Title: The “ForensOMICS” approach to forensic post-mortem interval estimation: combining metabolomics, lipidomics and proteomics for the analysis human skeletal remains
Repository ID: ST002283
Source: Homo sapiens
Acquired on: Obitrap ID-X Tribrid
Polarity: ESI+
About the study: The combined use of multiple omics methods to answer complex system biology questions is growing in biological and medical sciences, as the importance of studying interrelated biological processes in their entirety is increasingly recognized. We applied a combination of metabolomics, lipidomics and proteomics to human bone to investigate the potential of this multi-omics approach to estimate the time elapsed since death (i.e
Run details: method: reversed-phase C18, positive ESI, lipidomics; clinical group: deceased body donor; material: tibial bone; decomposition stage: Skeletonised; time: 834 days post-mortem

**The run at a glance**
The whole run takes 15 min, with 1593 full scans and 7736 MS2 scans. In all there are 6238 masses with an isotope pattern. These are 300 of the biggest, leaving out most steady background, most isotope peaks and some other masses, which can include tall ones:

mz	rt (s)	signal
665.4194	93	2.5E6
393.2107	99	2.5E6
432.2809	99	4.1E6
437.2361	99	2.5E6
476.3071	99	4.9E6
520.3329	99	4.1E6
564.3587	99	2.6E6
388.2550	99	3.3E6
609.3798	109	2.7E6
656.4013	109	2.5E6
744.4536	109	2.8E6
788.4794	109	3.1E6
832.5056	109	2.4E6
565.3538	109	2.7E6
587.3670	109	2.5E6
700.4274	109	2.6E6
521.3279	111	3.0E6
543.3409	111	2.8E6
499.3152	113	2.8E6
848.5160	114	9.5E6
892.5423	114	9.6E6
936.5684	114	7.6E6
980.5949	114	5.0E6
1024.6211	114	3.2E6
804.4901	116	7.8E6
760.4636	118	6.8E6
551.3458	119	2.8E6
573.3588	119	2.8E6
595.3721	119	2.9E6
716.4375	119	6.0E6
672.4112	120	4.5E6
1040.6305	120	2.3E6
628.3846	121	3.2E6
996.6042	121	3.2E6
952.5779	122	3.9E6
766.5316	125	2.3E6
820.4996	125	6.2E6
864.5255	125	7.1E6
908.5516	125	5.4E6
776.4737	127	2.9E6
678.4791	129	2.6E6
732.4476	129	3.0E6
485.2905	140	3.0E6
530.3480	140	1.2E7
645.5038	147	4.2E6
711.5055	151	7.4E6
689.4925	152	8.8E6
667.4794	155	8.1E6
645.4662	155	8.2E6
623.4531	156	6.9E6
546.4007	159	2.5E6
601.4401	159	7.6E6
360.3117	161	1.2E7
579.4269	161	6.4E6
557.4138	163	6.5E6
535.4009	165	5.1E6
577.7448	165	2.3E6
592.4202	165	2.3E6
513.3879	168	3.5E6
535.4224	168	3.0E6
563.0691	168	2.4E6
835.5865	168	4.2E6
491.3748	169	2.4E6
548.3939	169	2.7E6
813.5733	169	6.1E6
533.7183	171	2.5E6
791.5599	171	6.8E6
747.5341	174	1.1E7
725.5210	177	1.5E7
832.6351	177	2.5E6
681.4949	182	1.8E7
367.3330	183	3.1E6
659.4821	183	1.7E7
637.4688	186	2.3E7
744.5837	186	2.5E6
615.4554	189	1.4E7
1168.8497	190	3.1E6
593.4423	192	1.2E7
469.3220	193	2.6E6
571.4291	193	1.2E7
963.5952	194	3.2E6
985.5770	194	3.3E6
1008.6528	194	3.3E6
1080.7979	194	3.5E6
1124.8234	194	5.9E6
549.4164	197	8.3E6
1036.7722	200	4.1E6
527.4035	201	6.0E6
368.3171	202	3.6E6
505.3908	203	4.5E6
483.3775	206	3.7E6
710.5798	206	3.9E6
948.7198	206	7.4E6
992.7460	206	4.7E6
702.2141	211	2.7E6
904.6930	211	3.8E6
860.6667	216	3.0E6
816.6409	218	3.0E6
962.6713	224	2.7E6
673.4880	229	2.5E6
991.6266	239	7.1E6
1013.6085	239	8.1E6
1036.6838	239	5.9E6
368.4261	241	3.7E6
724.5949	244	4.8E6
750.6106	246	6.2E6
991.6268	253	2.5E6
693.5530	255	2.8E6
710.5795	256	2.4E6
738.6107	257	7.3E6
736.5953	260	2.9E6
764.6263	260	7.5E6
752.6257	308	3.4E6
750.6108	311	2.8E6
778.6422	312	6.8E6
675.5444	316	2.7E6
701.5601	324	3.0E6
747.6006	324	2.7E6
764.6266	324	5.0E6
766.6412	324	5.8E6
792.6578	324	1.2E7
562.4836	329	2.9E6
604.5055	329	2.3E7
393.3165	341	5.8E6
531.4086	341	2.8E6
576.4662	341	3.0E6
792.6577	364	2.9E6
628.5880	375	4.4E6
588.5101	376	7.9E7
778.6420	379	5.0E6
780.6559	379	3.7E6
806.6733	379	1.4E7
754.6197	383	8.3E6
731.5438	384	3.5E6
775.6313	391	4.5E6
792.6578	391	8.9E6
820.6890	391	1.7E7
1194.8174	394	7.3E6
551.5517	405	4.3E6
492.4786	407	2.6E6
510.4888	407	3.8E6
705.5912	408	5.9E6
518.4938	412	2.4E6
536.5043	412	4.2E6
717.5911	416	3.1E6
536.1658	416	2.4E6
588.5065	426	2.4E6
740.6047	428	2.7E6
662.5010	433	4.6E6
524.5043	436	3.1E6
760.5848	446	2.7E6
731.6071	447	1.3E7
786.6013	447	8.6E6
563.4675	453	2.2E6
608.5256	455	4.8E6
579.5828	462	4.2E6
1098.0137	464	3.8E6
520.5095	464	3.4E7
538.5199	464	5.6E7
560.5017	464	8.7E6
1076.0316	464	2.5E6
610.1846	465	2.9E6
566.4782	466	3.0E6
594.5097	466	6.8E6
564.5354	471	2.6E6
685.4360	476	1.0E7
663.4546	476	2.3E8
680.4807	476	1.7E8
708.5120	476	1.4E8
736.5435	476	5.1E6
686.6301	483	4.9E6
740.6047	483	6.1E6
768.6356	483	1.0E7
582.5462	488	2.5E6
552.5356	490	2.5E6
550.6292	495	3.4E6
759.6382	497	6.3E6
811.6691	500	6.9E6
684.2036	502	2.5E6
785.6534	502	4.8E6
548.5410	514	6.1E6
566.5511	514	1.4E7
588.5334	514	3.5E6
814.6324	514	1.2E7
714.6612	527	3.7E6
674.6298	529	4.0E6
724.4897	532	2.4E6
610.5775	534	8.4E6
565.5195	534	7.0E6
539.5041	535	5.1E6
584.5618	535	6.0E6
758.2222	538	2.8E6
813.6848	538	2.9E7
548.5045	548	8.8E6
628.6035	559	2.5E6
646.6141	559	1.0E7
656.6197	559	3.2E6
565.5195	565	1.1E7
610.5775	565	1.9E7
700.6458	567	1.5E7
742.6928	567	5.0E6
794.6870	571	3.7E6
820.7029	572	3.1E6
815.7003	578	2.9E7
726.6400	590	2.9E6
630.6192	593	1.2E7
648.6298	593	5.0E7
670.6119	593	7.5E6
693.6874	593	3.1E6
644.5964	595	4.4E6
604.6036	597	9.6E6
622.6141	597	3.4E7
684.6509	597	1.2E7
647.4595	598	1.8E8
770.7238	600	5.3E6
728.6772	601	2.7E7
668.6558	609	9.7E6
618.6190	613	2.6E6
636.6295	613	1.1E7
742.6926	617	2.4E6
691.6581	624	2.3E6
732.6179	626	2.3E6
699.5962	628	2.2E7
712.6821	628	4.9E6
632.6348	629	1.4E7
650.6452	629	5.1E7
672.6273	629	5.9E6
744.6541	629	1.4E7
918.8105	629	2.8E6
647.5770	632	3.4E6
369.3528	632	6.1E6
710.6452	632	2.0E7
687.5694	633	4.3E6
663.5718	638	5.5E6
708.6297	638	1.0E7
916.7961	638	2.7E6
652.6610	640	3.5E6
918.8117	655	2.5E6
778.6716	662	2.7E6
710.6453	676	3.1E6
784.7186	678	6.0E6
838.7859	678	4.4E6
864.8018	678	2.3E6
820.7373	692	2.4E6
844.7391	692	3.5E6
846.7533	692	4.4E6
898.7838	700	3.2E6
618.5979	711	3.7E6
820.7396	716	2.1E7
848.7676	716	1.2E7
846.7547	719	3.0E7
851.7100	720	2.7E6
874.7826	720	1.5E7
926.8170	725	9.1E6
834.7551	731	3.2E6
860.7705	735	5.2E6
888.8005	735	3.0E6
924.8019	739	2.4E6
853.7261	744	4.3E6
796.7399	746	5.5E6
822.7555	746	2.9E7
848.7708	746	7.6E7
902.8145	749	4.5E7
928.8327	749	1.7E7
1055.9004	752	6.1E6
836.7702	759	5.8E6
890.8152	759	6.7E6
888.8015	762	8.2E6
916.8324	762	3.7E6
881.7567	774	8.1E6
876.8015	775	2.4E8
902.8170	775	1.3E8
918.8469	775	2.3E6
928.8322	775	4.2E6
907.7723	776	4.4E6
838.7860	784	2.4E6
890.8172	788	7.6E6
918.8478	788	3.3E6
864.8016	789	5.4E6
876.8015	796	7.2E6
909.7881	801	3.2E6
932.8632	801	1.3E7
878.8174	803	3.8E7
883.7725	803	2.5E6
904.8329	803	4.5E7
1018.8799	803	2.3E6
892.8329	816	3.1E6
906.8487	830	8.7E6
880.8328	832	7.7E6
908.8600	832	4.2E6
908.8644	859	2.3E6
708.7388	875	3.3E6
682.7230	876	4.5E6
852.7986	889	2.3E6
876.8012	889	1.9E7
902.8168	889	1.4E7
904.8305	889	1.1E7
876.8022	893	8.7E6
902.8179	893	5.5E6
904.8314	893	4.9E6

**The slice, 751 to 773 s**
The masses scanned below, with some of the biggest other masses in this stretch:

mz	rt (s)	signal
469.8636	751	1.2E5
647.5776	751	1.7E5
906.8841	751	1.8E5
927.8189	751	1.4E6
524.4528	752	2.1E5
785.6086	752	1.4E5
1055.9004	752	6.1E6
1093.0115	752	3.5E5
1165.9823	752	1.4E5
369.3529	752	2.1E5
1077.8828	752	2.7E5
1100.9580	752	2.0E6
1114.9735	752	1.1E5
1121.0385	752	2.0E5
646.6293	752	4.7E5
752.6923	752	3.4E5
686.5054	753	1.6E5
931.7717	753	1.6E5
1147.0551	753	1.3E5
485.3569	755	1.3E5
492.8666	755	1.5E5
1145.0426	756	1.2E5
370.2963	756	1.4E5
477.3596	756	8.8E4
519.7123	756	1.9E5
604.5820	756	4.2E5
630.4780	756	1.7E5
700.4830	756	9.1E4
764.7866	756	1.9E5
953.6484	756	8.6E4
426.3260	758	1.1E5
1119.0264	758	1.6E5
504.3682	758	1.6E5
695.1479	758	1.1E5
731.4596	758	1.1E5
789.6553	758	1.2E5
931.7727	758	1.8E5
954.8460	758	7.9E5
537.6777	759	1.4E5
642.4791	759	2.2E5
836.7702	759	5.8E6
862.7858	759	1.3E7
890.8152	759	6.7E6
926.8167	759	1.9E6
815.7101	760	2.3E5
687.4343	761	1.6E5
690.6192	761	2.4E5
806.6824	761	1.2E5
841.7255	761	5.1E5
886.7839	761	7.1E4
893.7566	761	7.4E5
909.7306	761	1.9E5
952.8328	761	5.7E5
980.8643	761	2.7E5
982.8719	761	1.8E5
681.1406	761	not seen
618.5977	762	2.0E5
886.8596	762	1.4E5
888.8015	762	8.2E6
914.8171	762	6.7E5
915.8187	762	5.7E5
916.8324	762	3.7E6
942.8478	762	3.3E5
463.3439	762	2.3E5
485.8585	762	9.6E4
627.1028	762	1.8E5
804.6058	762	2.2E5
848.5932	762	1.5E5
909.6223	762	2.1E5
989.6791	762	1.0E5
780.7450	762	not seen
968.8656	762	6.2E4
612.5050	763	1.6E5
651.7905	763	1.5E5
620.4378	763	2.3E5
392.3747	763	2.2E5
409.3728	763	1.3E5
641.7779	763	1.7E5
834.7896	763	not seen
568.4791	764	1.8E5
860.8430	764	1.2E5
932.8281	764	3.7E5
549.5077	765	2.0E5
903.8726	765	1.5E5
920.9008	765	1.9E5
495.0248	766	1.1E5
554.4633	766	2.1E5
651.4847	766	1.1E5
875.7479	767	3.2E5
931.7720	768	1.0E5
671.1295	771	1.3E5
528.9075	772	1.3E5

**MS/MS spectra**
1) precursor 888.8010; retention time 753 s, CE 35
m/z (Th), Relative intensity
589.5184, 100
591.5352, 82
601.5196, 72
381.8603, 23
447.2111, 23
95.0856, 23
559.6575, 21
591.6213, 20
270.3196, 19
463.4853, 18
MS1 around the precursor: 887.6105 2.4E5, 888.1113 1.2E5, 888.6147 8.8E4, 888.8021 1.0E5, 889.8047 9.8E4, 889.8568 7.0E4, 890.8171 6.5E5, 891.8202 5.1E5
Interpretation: [M+NH4]+ of TG 53:3, C56H102O6 (rule-based lipid annotation).
Peak formulas, by exact mass: 95.0856 = C7H11+; 589.5184 = C38H69O4+; 591.5352 = C38H71O4+; 601.5196 = C39H69O4+

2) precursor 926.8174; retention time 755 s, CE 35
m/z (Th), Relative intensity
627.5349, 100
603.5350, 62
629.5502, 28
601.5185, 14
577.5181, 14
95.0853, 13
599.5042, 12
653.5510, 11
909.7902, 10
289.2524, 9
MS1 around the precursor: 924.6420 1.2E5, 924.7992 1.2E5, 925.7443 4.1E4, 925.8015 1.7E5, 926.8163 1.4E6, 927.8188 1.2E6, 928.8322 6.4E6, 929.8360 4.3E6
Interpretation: Level 3: TG 56:5 | C59H104O6 | [M+NH4]+.
Peak formulas, by exact mass: 95.0853 = C7H11+; 289.2524 = C20H33O+; 577.5181 = C37H69O4+; 599.5042 = C39H67O4+; 601.5185 = C39H69O4+; 603.5350 = C39H71O4+; 627.5349 = C41H71O4+; 629.5502 = C41H73O4+; 653.5510 = C43H73O4+; 909.7902 = C59H105O6+

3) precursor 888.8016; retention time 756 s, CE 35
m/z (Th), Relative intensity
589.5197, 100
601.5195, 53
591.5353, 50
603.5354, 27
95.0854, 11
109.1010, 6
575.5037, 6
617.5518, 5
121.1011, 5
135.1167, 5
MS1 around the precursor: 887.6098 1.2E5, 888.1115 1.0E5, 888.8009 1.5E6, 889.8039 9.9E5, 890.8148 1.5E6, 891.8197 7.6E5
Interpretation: Lipid: TG 53:3 (C56H102O6, [M+NH4]+). Sum composition; the individual chains are not resolved.
Peak formulas, by exact mass: 95.0854 = C7H11+; 109.1010 = C8H13+; 121.1011 = C9H13+; 135.1167 = C10H15+; 575.5037 = C37H67O4+; 589.5197 = C38H69O4+; 591.5353 = C38H71O4+; 601.5195 = C39H69O4+; 603.5354 = C39H71O4+; 617.5518 = C40H73O4+

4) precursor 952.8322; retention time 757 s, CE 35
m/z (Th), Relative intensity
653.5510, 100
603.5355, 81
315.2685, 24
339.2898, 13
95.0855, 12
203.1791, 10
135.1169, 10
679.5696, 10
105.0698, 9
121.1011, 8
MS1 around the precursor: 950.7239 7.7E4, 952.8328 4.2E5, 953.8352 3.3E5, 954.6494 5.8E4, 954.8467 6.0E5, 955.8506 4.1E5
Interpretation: Ion C61H110NO6+, likely [M+NH4]+ of C61H106O6; structure open. (p = 0.97).
Peak formulas, by exact mass: 95.0855 = C7H11+; 105.0698 = C8H9+; 121.1011 = C9H13+; 135.1169 = C10H15+; 203.1791 = C15H23+; 315.2685 = C22H35O+; 339.2898 = C21H39O3+; 603.5355 = C39H71O4+; 653.5510 = C43H73O4+

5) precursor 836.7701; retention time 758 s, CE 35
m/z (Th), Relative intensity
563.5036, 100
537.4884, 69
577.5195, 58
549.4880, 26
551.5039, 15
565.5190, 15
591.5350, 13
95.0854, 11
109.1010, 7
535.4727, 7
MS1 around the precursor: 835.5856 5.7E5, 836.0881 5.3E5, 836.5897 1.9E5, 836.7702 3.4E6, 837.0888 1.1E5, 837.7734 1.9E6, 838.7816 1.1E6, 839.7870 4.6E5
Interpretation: Lipid: TG 49:1 (C52H98O6, [M+NH4]+). Sum composition; the individual chains are not resolved.
Peak formulas, by exact mass: 95.0854 = C7H11+; 109.1010 = C8H13+; 535.4727 = C34H63O4+; 537.4884 = C34H65O4+; 549.4880 = C35H65O4+; 551.5039 = C35H67O4+; 563.5036 = C36H67O4+; 565.5190 = C36H69O4+; 577.5195 = C37H69O4+; 591.5350 = C38H71O4+

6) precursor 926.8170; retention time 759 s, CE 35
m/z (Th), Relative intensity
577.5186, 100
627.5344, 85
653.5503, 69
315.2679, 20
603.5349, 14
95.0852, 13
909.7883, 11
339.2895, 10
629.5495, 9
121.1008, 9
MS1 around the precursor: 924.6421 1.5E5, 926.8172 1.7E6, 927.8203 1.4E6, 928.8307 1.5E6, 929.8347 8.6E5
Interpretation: [M+NH4]+ of TG 56:5, C59H104O6 (rule-based lipid annotation).
Peak formulas, by exact mass: 95.0852 = C7H11+; 121.1008 = C9H13+; 315.2679 = C22H35O+; 339.2895 = C21H39O3+; 577.5186 = C37H69O4+; 603.5349 = C39H71O4+; 627.5344 = C41H71O4+; 629.5495 = C41H73O4+; 653.5503 = C43H73O4+; 909.7883 = C59H105O6+

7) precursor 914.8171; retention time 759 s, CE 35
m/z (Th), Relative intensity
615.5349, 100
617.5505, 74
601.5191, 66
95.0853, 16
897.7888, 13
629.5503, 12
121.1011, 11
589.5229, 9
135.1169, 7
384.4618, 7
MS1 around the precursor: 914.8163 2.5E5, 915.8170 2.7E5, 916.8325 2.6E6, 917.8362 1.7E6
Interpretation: Level 3: TG 55:4 | C58H104O6 | [M+NH4]+. Only the total of carbons and double bonds is known.
Peak formulas, by exact mass: 95.0853 = C7H11+; 121.1011 = C9H13+; 135.1169 = C10H15+; 601.5191 = C39H69O4+; 615.5349 = C40H71O4+; 617.5505 = C40H73O4+; 629.5503 = C41H73O4+; 897.7888 = C58H105O6+

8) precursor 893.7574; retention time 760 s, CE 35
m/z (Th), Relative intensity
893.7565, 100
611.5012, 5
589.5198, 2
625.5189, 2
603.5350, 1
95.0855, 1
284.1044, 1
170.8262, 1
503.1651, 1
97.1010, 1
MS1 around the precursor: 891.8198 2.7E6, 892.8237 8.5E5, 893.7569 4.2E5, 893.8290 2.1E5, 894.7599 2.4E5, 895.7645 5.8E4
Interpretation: Elutes with scan 1, and together they fit one molecule, C56H102O6, as [M+NH4]+ there and [M+Na]+ here. So this ion is probably C56H102NaO6+.
Peak formulas, by exact mass: 95.0855 = C7H11+; 97.1010 = C7H13+; 589.5198 = C38H69O4+; 603.5350 = C39H71O4+; 625.5189 = C41H69O4+; 893.7565 = C56H102NaO6+ precursor

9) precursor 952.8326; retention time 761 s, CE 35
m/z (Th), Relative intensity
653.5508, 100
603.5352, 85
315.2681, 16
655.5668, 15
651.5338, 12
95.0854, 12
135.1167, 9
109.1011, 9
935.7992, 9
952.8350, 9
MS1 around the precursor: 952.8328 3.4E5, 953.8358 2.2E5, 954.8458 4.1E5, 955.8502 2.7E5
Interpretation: [M+NH4]+ of TG 58:6, C61H106O6 (rule-based lipid annotation).
Peak formulas, by exact mass: 95.0854 = C7H11+; 109.1011 = C8H13+; 135.1167 = C10H15+; 315.2681 = C22H35O+; 603.5352 = C39H71O4+; 651.5338 = C43H71O4+; 653.5508 = C43H73O4+; 655.5668 = C43H75O4+; 952.8350 = C61H110NO6+ precursor

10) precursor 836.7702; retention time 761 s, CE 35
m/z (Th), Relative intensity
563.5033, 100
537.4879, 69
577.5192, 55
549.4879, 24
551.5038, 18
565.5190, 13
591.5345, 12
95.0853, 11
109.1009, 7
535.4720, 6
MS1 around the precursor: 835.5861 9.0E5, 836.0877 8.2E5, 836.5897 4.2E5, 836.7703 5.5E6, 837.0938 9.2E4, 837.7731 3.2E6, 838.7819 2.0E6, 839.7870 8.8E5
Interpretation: Lipid: TG 49:1 (C52H98O6, [M+NH4]+).
Peak formulas, by exact mass: 95.0853 = C7H11+; 109.1009 = C8H13+; 535.4720 = C34H63O4+; 537.4879 = C34H65O4+; 549.4879 = C35H65O4+; 551.5038 = C35H67O4+; 563.5033 = C36H67O4+; 565.5190 = C36H69O4+; 577.5192 = C37H69O4+; 591.5345 = C38H71O4+

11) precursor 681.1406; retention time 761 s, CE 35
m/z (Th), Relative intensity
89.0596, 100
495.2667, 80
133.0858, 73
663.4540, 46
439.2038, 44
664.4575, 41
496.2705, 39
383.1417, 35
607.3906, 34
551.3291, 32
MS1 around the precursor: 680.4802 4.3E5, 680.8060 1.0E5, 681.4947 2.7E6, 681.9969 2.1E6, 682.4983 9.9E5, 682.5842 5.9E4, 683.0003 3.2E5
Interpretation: Small ions: 89.0596 C4H9O2+.

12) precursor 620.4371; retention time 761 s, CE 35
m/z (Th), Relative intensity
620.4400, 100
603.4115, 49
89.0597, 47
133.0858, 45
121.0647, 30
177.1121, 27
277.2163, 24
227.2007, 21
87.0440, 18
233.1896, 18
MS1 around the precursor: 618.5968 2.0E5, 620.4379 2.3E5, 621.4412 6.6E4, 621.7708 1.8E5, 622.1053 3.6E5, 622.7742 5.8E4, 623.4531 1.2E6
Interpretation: Ion C32H62NO10+, likely [M+NH4]+ of C32H58O10; structure open. (p = 0.92).
Chance of each structure for C32H58O10 [M+NH4]+: Igepal CA, CC(C)(C)CC(C)(C)c1ccc(OCCOCCOCCOCCOCCOCCOCCOCCOCCO)cc1, p=0.29; CCCCCCCCc1ccc(OCCOCCOCCOCCOCCOCCOCCOCCOCCO)cc1, p=0.17; CCCCCCCCc1ccccc1OCCOCCOCCOCCOCCOCCOCCOCCOCCO, p=0.03; none of these, p=0.51
Peak formulas, by exact mass: 87.0440 = C4H7O2+; 89.0597 = C4H9O2+; 121.0647 = C8H9O+; 177.1121 = C8H17O4+; 227.2007 = C14H27O2+; 233.1896 = C16H25O+; 277.2163 = C18H29O2+; 603.4115 = C32H59O10+; 620.4400 = C32H62NO10+ precursor

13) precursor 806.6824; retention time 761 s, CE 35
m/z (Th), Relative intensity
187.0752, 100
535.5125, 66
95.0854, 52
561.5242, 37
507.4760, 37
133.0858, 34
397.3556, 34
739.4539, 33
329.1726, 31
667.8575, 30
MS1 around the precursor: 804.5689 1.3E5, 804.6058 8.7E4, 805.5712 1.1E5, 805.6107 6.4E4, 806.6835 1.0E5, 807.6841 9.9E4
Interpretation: Small ions: 95.0854 C7H11+.

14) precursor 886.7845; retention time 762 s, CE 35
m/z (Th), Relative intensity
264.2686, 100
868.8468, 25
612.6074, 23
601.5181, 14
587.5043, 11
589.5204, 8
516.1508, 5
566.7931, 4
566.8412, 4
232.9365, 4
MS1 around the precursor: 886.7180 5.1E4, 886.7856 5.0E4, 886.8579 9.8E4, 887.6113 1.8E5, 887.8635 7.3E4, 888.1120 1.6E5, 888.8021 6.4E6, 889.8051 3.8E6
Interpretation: The ion is C56H104NO6+. (p = 0.91).
Peak formulas, by exact mass: 264.2686 = C18H34N+; 587.5043 = C38H67O4+; 589.5204 = C38H69O4+; 601.5181 = C39H69O4+; 612.6074 = C42H78NO+

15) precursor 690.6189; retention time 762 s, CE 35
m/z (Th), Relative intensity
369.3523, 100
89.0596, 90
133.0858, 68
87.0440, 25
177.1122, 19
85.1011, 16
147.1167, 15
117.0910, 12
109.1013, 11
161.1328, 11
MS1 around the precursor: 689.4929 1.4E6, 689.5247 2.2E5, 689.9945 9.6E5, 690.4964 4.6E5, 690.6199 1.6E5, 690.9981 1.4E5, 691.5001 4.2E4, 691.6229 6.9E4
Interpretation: Ion C47H80NO2+, likely [M+NH4]+ of C47H76O2; structure open. (p = 0.80) The spectrum may be mixed.
Peak formulas, by exact mass: 85.1011 = C6H13+; 87.0440 = C4H7O2+; 109.1013 = C8H13+; 117.0910 = C6H13O2+; 147.1167 = C11H15+; 161.1328 = C12H17+; 369.3523 = C27H45+

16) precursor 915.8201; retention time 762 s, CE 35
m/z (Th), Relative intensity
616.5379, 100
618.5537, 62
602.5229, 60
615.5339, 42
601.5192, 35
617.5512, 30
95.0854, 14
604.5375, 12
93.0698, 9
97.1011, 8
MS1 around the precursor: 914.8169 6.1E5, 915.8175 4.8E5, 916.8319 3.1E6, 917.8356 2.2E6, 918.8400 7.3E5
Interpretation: The ion is C58H108NO6+. What was isolated is the M+1 isotope of that ion.

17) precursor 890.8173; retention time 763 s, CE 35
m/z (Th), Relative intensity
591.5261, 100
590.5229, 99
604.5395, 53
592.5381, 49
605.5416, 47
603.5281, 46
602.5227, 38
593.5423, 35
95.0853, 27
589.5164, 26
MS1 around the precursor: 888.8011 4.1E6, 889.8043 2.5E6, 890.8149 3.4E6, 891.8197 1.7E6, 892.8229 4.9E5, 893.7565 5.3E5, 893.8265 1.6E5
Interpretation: The ion is C56H108NO6+.

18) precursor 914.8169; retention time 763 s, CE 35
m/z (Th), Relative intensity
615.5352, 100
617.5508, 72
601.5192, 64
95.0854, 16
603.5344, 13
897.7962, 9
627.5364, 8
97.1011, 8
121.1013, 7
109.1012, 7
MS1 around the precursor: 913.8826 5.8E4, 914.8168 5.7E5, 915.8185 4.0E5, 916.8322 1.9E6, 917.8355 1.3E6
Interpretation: [M+NH4]+ of TG 55:4, C58H104O6 (rule-based lipid annotation). Sum composition; the individual chains are not resolved.
Peak formulas, by exact mass: 95.0854 = C7H11+; 97.1011 = C7H13+; 109.1012 = C8H13+; 121.1013 = C9H13+; 601.5192 = C39H69O4+; 603.5344 = C39H71O4+; 615.5352 = C40H71O4+; 617.5508 = C40H73O4+; 627.5364 = C41H71O4+

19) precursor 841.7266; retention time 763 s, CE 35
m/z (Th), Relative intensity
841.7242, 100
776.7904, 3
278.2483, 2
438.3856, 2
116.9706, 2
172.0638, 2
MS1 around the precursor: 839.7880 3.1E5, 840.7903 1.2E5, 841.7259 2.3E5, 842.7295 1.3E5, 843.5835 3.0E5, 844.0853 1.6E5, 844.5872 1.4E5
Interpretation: Comes out with scan 5, and together they fit one molecule, C52H98O6, as [M+NH4]+ there and [M+Na]+ here. From this scan alone: Tentative composition C54H97O6+. A better scan would help confirm this.

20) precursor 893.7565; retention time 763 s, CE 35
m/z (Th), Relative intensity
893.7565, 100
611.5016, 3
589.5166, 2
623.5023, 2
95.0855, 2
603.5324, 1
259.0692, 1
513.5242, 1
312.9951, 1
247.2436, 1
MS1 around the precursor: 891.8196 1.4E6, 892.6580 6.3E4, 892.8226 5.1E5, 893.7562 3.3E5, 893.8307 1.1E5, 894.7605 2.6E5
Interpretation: Comes out with scan 1, and the two masses fit one molecule, C56H102O6, as [M+NH4]+ there and [M+Na]+ here. That would make the ion C56H102NaO6+.
Peak formulas, by exact mass: 95.0855 = C7H11+; 513.5242 = C33H69O3+; 623.5023 = C39H68NaO4+; 893.7565 = C56H102NaO6+ precursor

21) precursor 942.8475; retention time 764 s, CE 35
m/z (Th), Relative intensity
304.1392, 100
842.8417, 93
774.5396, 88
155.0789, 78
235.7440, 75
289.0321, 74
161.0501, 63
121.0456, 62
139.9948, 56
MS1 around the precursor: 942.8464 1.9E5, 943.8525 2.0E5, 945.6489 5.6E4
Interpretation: Tentative composition C60H112NO6+. A better scan would help confirm this. Much of the strong signal is not assigned to this ion.

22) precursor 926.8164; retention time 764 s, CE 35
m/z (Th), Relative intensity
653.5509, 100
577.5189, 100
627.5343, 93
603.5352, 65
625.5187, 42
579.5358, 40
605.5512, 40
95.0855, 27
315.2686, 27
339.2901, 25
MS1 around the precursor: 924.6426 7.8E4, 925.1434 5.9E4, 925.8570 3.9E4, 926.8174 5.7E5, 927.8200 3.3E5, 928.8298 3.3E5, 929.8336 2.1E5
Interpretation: Lipid: TG 56:5 (C59H104O6, [M+NH4]+).
Peak formulas, by exact mass: 95.0855 = C7H11+; 315.2686 = C22H35O+; 339.2901 = C21H39O3+; 577.5189 = C37H69O4+; 579.5358 = C37H71O4+; 603.5352 = C39H71O4+; 605.5512 = C39H73O4+; 625.5187 = C41H69O4+; 627.5343 = C41H71O4+; 653.5509 = C43H73O4+

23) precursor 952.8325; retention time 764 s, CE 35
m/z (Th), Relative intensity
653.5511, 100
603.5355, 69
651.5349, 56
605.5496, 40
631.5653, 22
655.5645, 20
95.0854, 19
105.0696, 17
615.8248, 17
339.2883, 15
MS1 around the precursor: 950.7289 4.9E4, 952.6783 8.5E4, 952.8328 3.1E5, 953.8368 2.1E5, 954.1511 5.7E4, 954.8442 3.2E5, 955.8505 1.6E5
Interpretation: [M+NH4]+ of TG 58:6, C61H106O6 (rule-based lipid annotation).
Peak formulas, by exact mass: 95.0854 = C7H11+; 105.0696 = C8H9+; 339.2883 = C21H39O3+; 603.5355 = C39H71O4+; 605.5496 = C39H73O4+; 631.5653 = C41H75O4+; 651.5349 = C43H71O4+; 653.5511 = C43H73O4+; 655.5645 = C43H75O4+

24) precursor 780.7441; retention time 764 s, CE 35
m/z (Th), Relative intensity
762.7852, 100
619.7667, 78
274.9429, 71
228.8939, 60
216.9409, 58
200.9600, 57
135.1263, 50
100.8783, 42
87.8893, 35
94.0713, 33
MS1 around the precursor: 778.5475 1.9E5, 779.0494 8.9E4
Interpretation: Tentative composition C49H98NO5+. Much of the strong signal is not assigned to this ion.

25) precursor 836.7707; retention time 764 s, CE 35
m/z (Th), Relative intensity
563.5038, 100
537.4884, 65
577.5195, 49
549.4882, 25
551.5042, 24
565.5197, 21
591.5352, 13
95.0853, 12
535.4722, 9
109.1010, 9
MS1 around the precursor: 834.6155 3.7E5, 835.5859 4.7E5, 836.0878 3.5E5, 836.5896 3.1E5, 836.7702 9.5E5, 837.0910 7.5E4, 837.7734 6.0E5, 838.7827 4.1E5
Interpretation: triacylglycerol; TG 49:1; C52H98O6; [M+NH4]+. Only the total of carbons and double bonds is known.
Peak formulas, by exact mass: 95.0853 = C7H11+; 109.1010 = C8H13+; 535.4722 = C34H63O4+; 537.4884 = C34H65O4+; 549.4882 = C35H65O4+; 551.5042 = C35H67O4+; 563.5038 = C36H67O4+; 565.5197 = C36H69O4+; 577.5195 = C37H69O4+; 591.5352 = C38H71O4+

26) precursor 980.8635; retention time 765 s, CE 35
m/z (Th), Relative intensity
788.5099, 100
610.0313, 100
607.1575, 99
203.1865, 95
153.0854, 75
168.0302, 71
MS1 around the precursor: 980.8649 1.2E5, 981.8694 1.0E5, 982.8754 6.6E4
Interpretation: Tentative composition C63H114NO6+. Much of the strong signal is not assigned to this ion.

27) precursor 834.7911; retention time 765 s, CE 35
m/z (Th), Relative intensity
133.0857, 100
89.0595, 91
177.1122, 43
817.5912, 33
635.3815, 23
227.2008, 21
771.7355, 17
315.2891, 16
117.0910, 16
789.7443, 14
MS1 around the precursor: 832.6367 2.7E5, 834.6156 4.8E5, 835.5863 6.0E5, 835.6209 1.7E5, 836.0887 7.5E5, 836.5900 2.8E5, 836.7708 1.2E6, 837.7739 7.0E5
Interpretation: Tentative composition C53H104NO5+.
Peak formulas, by exact mass: 117.0910 = C6H13O2+; 227.2008 = C14H27O2+; 315.2891 = C19H39O3+

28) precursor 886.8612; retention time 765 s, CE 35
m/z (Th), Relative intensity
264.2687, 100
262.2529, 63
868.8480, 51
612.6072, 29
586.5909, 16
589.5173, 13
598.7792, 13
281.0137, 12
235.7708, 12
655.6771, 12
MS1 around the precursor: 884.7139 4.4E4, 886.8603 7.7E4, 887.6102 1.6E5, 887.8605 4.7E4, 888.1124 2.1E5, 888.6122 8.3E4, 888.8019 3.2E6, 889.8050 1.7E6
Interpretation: Tentative composition C58H112NO4+. (p = 0.75).
Chance of each structure for C58H111NO4 [M+H]+: CCCCCCCCC=CCCCCCCCCCCCCCC(=O)NC(COC(=O)CCCCCCCCCCCCCCC)C(O)C=CCCCCCCCCCCCCC, p=0.48; none of these, p=0.52
Peak formulas, by exact mass: 262.2529 = C18H32N+; 264.2687 = C18H34N+; 586.5909 = C40H76NO+; 589.5173 = C38H69O4+; 612.6072 = C42H78NO+; 655.6771 = C46H87O+; 868.8480 = C58H110NO3+

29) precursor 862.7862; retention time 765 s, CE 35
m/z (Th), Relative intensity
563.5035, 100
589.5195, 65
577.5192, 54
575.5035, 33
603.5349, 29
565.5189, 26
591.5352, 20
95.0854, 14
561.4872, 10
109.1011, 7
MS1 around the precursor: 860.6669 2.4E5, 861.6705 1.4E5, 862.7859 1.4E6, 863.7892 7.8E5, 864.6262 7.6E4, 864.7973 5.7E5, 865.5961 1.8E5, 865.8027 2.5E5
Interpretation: [M+NH4]+ of TG 51:2, C54H100O6 (rule-based lipid annotation). Sum composition; the individual chains are not resolved.
Peak formulas, by exact mass: 95.0854 = C7H11+; 109.1011 = C8H13+; 561.4872 = C36H65O4+; 563.5035 = C36H67O4+; 565.5189 = C36H69O4+; 575.5035 = C37H67O4+; 577.5192 = C37H69O4+; 589.5195 = C38H69O4+; 591.5352 = C38H71O4+; 603.5349 = C39H71O4+

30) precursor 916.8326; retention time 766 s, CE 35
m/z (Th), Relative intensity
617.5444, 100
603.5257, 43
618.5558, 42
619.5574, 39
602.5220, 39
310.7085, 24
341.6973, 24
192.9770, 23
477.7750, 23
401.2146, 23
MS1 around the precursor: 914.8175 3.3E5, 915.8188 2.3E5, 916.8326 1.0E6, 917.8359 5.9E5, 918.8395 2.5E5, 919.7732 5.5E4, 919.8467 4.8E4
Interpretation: The ion is C58H110NO6+.

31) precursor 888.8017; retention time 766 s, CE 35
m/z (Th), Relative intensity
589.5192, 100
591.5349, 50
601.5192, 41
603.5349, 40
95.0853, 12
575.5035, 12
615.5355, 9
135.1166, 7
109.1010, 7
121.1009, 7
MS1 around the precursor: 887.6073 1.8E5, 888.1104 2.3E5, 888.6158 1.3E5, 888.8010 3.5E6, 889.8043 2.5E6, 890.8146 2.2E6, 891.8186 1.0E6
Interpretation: triacylglycerol; TG 53:3; C56H102O6; [M+NH4]+. Sum composition; the individual chains are not resolved.
Peak formulas, by exact mass: 95.0853 = C7H11+; 109.1010 = C8H13+; 121.1009 = C9H13+; 135.1166 = C10H15+; 575.5035 = C37H67O4+; 589.5192 = C38H69O4+; 591.5349 = C38H71O4+; 601.5192 = C39H69O4+; 603.5349 = C39H71O4+; 615.5355 = C40H71O4+

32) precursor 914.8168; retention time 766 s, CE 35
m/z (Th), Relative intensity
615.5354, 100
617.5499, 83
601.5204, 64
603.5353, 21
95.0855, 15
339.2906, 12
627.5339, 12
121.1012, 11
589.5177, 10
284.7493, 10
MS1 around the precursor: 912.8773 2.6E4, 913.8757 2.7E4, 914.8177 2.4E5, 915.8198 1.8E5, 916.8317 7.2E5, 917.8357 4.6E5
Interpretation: Level 3: TG 55:4 | C58H104O6 | [M+NH4]+. Sum composition; the individual chains are not resolved.
Peak formulas, by exact mass: 95.0855 = C7H11+; 121.1012 = C9H13+; 589.5177 = C38H69O4+; 601.5204 = C39H69O4+; 603.5353 = C39H71O4+; 615.5354 = C40H71O4+; 617.5499 = C40H73O4+; 627.5339 = C41H71O4+

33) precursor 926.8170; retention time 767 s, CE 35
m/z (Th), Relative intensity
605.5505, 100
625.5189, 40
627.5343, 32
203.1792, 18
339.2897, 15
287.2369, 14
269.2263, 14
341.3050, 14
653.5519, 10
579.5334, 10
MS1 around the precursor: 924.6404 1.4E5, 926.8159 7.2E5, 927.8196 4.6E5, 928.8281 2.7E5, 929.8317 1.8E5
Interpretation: Ion C59H108NO6+, likely [M+NH4]+ of C59H104O6; structure open. (p = 0.97). Class: Glycerolipids.
Peak formulas, by exact mass: 203.1792 = C15H23+; 269.2263 = C20H29+; 287.2369 = C20H31O+; 339.2897 = C21H39O3+; 341.3050 = C21H41O3+; 579.5334 = C37H71O4+; 605.5505 = C39H73O4+; 625.5189 = C41H69O4+; 627.5343 = C41H71O4+; 653.5519 = C43H73O4+

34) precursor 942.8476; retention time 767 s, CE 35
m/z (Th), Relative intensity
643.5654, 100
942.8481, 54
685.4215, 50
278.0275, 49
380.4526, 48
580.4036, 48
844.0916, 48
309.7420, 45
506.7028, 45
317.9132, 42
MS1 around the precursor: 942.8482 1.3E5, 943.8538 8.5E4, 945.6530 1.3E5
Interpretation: Ion C60H112NO6+, likely [M+NH4]+ of C60H108O6; structure open. Much of the strong signal is not assigned to this ion.

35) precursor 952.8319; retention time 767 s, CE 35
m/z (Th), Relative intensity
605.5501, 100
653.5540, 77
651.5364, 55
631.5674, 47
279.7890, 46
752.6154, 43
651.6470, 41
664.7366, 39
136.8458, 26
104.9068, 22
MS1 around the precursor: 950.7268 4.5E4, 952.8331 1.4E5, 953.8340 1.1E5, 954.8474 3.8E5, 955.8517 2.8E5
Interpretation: Ion C61H110NO6+, likely [M+NH4]+ of C61H106O6; structure open.

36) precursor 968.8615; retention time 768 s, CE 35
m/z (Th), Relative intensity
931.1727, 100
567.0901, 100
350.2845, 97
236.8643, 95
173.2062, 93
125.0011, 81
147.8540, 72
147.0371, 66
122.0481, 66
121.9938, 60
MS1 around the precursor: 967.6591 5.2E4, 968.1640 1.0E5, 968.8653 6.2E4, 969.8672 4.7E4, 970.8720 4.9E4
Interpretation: Tentative composition C62H114NO6+. A better scan would help confirm this. Much of the strong signal is not assigned to this ion.

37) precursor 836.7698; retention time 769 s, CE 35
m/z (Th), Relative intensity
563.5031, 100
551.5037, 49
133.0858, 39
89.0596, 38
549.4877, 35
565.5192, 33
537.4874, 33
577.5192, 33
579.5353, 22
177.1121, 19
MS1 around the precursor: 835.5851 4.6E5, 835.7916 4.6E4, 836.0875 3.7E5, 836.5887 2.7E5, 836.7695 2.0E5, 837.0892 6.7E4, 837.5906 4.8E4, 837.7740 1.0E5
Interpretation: Ion C52H102NO6+, likely [M+NH4]+ of C52H98O6; structure open. (p = 0.96). Class: Glycerolipids.
Peak formulas, by exact mass: 537.4874 = C34H65O4+; 549.4877 = C35H65O4+; 551.5037 = C35H67O4+; 563.5031 = C36H67O4+; 565.5192 = C36H69O4+; 577.5192 = C37H69O4+; 579.5353 = C37H71O4+

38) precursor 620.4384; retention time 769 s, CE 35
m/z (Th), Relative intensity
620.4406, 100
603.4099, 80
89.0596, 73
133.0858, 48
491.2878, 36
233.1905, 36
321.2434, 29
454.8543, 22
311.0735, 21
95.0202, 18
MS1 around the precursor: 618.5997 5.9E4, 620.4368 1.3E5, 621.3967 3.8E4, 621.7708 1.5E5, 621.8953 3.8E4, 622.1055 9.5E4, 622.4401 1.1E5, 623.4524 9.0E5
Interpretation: Mass differences fit NH3 to 603.4099. Small ions: 89.0596 C4H9O2+.

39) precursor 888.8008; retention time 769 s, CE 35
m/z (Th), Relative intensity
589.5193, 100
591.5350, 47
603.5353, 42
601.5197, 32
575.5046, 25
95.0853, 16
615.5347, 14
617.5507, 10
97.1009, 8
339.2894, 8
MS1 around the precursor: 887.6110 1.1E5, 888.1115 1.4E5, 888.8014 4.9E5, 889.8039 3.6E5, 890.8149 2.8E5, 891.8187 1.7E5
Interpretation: [M+NH4]+ of TG 53:3, C56H102O6 (rule-based lipid annotation). Sum composition; the individual chains are not resolved.
Peak formulas, by exact mass: 95.0853 = C7H11+; 97.1009 = C7H13+; 339.2894 = C21H39O3+; 575.5046 = C37H67O4+; 589.5193 = C38H69O4+; 591.5350 = C38H71O4+; 601.5197 = C39H69O4+; 603.5353 = C39H71O4+; 615.5347 = C40H71O4+; 617.5507 = C40H73O4+

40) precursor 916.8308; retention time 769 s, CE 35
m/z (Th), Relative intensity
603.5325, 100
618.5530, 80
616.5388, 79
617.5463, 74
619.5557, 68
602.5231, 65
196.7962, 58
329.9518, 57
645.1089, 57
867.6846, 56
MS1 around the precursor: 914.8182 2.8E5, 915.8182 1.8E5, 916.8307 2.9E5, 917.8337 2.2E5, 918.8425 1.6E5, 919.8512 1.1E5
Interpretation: triacylglycerol; TG 55:3; C58H106O6; [M+NH4]+. Only the total of carbons and double bonds is known.
Peak formulas, by exact mass: 603.5325 = C39H71O4+

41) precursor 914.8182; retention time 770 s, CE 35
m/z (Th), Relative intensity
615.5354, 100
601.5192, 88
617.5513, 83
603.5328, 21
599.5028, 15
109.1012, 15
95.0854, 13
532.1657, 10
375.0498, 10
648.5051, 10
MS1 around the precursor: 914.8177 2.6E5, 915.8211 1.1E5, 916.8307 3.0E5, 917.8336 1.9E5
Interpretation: Lipid: TG 55:4 (C58H104O6, [M+NH4]+). Sum composition; the individual chains are not resolved.
Peak formulas, by exact mass: 95.0854 = C7H11+; 109.1012 = C8H13+; 599.5028 = C39H67O4+; 601.5192 = C39H69O4+; 603.5328 = C39H71O4+; 615.5354 = C40H71O4+; 617.5513 = C40H73O4+

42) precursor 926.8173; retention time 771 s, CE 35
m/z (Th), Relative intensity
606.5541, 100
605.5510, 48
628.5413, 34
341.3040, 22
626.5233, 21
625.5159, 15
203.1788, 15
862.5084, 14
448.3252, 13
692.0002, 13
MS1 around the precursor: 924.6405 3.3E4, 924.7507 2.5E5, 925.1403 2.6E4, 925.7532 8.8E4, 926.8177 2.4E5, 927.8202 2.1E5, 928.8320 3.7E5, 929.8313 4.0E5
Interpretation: The ion is C59H108NO6+.

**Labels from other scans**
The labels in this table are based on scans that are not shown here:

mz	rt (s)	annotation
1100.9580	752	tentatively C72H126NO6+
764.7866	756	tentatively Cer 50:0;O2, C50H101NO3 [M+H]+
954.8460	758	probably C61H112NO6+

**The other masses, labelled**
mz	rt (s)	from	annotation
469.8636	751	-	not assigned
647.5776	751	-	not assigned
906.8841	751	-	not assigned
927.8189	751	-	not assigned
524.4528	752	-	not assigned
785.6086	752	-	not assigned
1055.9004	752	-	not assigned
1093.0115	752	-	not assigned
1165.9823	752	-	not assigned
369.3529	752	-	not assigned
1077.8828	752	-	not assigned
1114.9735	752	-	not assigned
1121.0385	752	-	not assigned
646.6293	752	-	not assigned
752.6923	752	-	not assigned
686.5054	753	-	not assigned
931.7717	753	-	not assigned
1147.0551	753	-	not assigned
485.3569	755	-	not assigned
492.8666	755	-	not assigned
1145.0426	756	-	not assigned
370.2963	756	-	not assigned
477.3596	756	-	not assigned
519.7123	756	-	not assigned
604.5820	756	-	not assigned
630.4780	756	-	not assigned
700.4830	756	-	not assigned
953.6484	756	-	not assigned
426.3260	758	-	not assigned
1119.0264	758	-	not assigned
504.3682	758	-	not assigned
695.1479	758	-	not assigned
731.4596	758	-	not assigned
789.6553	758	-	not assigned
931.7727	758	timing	probably [M+Na]+ of the molecule that gives 926.8167 (TG 56:5)
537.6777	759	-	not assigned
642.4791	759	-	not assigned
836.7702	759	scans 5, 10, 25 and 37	TG 49:1, C52H98O6 [M+NH4]+
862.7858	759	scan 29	TG 51:2, C54H100O6 [M+NH4]+
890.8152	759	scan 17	probably C56H108NO6+
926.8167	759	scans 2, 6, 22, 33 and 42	TG 56:5, C59H104O6 [M+NH4]+
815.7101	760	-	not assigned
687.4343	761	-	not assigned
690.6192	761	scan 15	probably C47H76O2 [M+NH4]+ (the spectrum may be mixed)
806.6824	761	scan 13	not assigned
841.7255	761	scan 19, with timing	tentatively C54H97O6+, though it may just be [M+Na]+ of the molecule that gives 836.7702 (TG 49:1)
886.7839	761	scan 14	C56H104NO6+
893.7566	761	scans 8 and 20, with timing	probably [M+Na]+ of the molecule that gives 888.8015 (TG 53:3)
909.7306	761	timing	probably [M+K]+ of the molecule that gives 888.8015 (TG 53:3)
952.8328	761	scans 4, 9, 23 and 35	TG 58:6, C61H106O6 [M+NH4]+
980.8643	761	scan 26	tentatively C63H114NO6+ (the spectrum may be mixed)
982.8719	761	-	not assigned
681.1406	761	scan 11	not assigned
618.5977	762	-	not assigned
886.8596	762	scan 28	tentatively C58H112NO4+
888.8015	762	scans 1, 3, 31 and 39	TG 53:3, C56H102O6 [M+NH4]+
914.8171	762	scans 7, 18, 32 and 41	TG 55:4, C58H104O6 [M+NH4]+
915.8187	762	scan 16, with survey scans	probably an isotope peak of 914.8171
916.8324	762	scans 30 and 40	TG 55:3, C58H106O6 [M+NH4]+
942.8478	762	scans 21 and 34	probably C60H108O6 [M+NH4]+ (the spectrum may be mixed)
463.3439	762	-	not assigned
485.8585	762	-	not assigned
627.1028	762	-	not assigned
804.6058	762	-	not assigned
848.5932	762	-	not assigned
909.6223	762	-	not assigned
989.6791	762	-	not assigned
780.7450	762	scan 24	tentatively C49H98NO5+ (the spectrum may be mixed) (not in the survey scan, so doubtful)
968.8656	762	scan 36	tentatively C62H114NO6+ (the spectrum may be mixed)
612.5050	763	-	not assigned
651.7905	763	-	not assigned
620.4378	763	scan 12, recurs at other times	probably C32H58O10 [M+NH4]+ (perhaps background, or a peak's tail)
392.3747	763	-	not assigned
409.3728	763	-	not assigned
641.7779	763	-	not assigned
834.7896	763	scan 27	tentatively C53H104NO5+ (not in the survey scan, so doubtful)
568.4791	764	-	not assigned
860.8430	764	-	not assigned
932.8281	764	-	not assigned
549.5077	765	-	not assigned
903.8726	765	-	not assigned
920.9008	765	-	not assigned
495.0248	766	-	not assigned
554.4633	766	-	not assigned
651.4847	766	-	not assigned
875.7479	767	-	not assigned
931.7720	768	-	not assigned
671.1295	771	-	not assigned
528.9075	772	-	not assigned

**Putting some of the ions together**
- At 759 s, 2 masses probably come from one molecule, TG 56:5 (C59H104O6): 926.8167 [M+NH4]+ and 931.7727 [M+Na]+.
- At 762 s, 3 masses probably come from one molecule, TG 53:3 (C56H102O6): 888.8015 [M+NH4]+, 893.7566 [M+Na]+ and 909.7306 [M+K]+.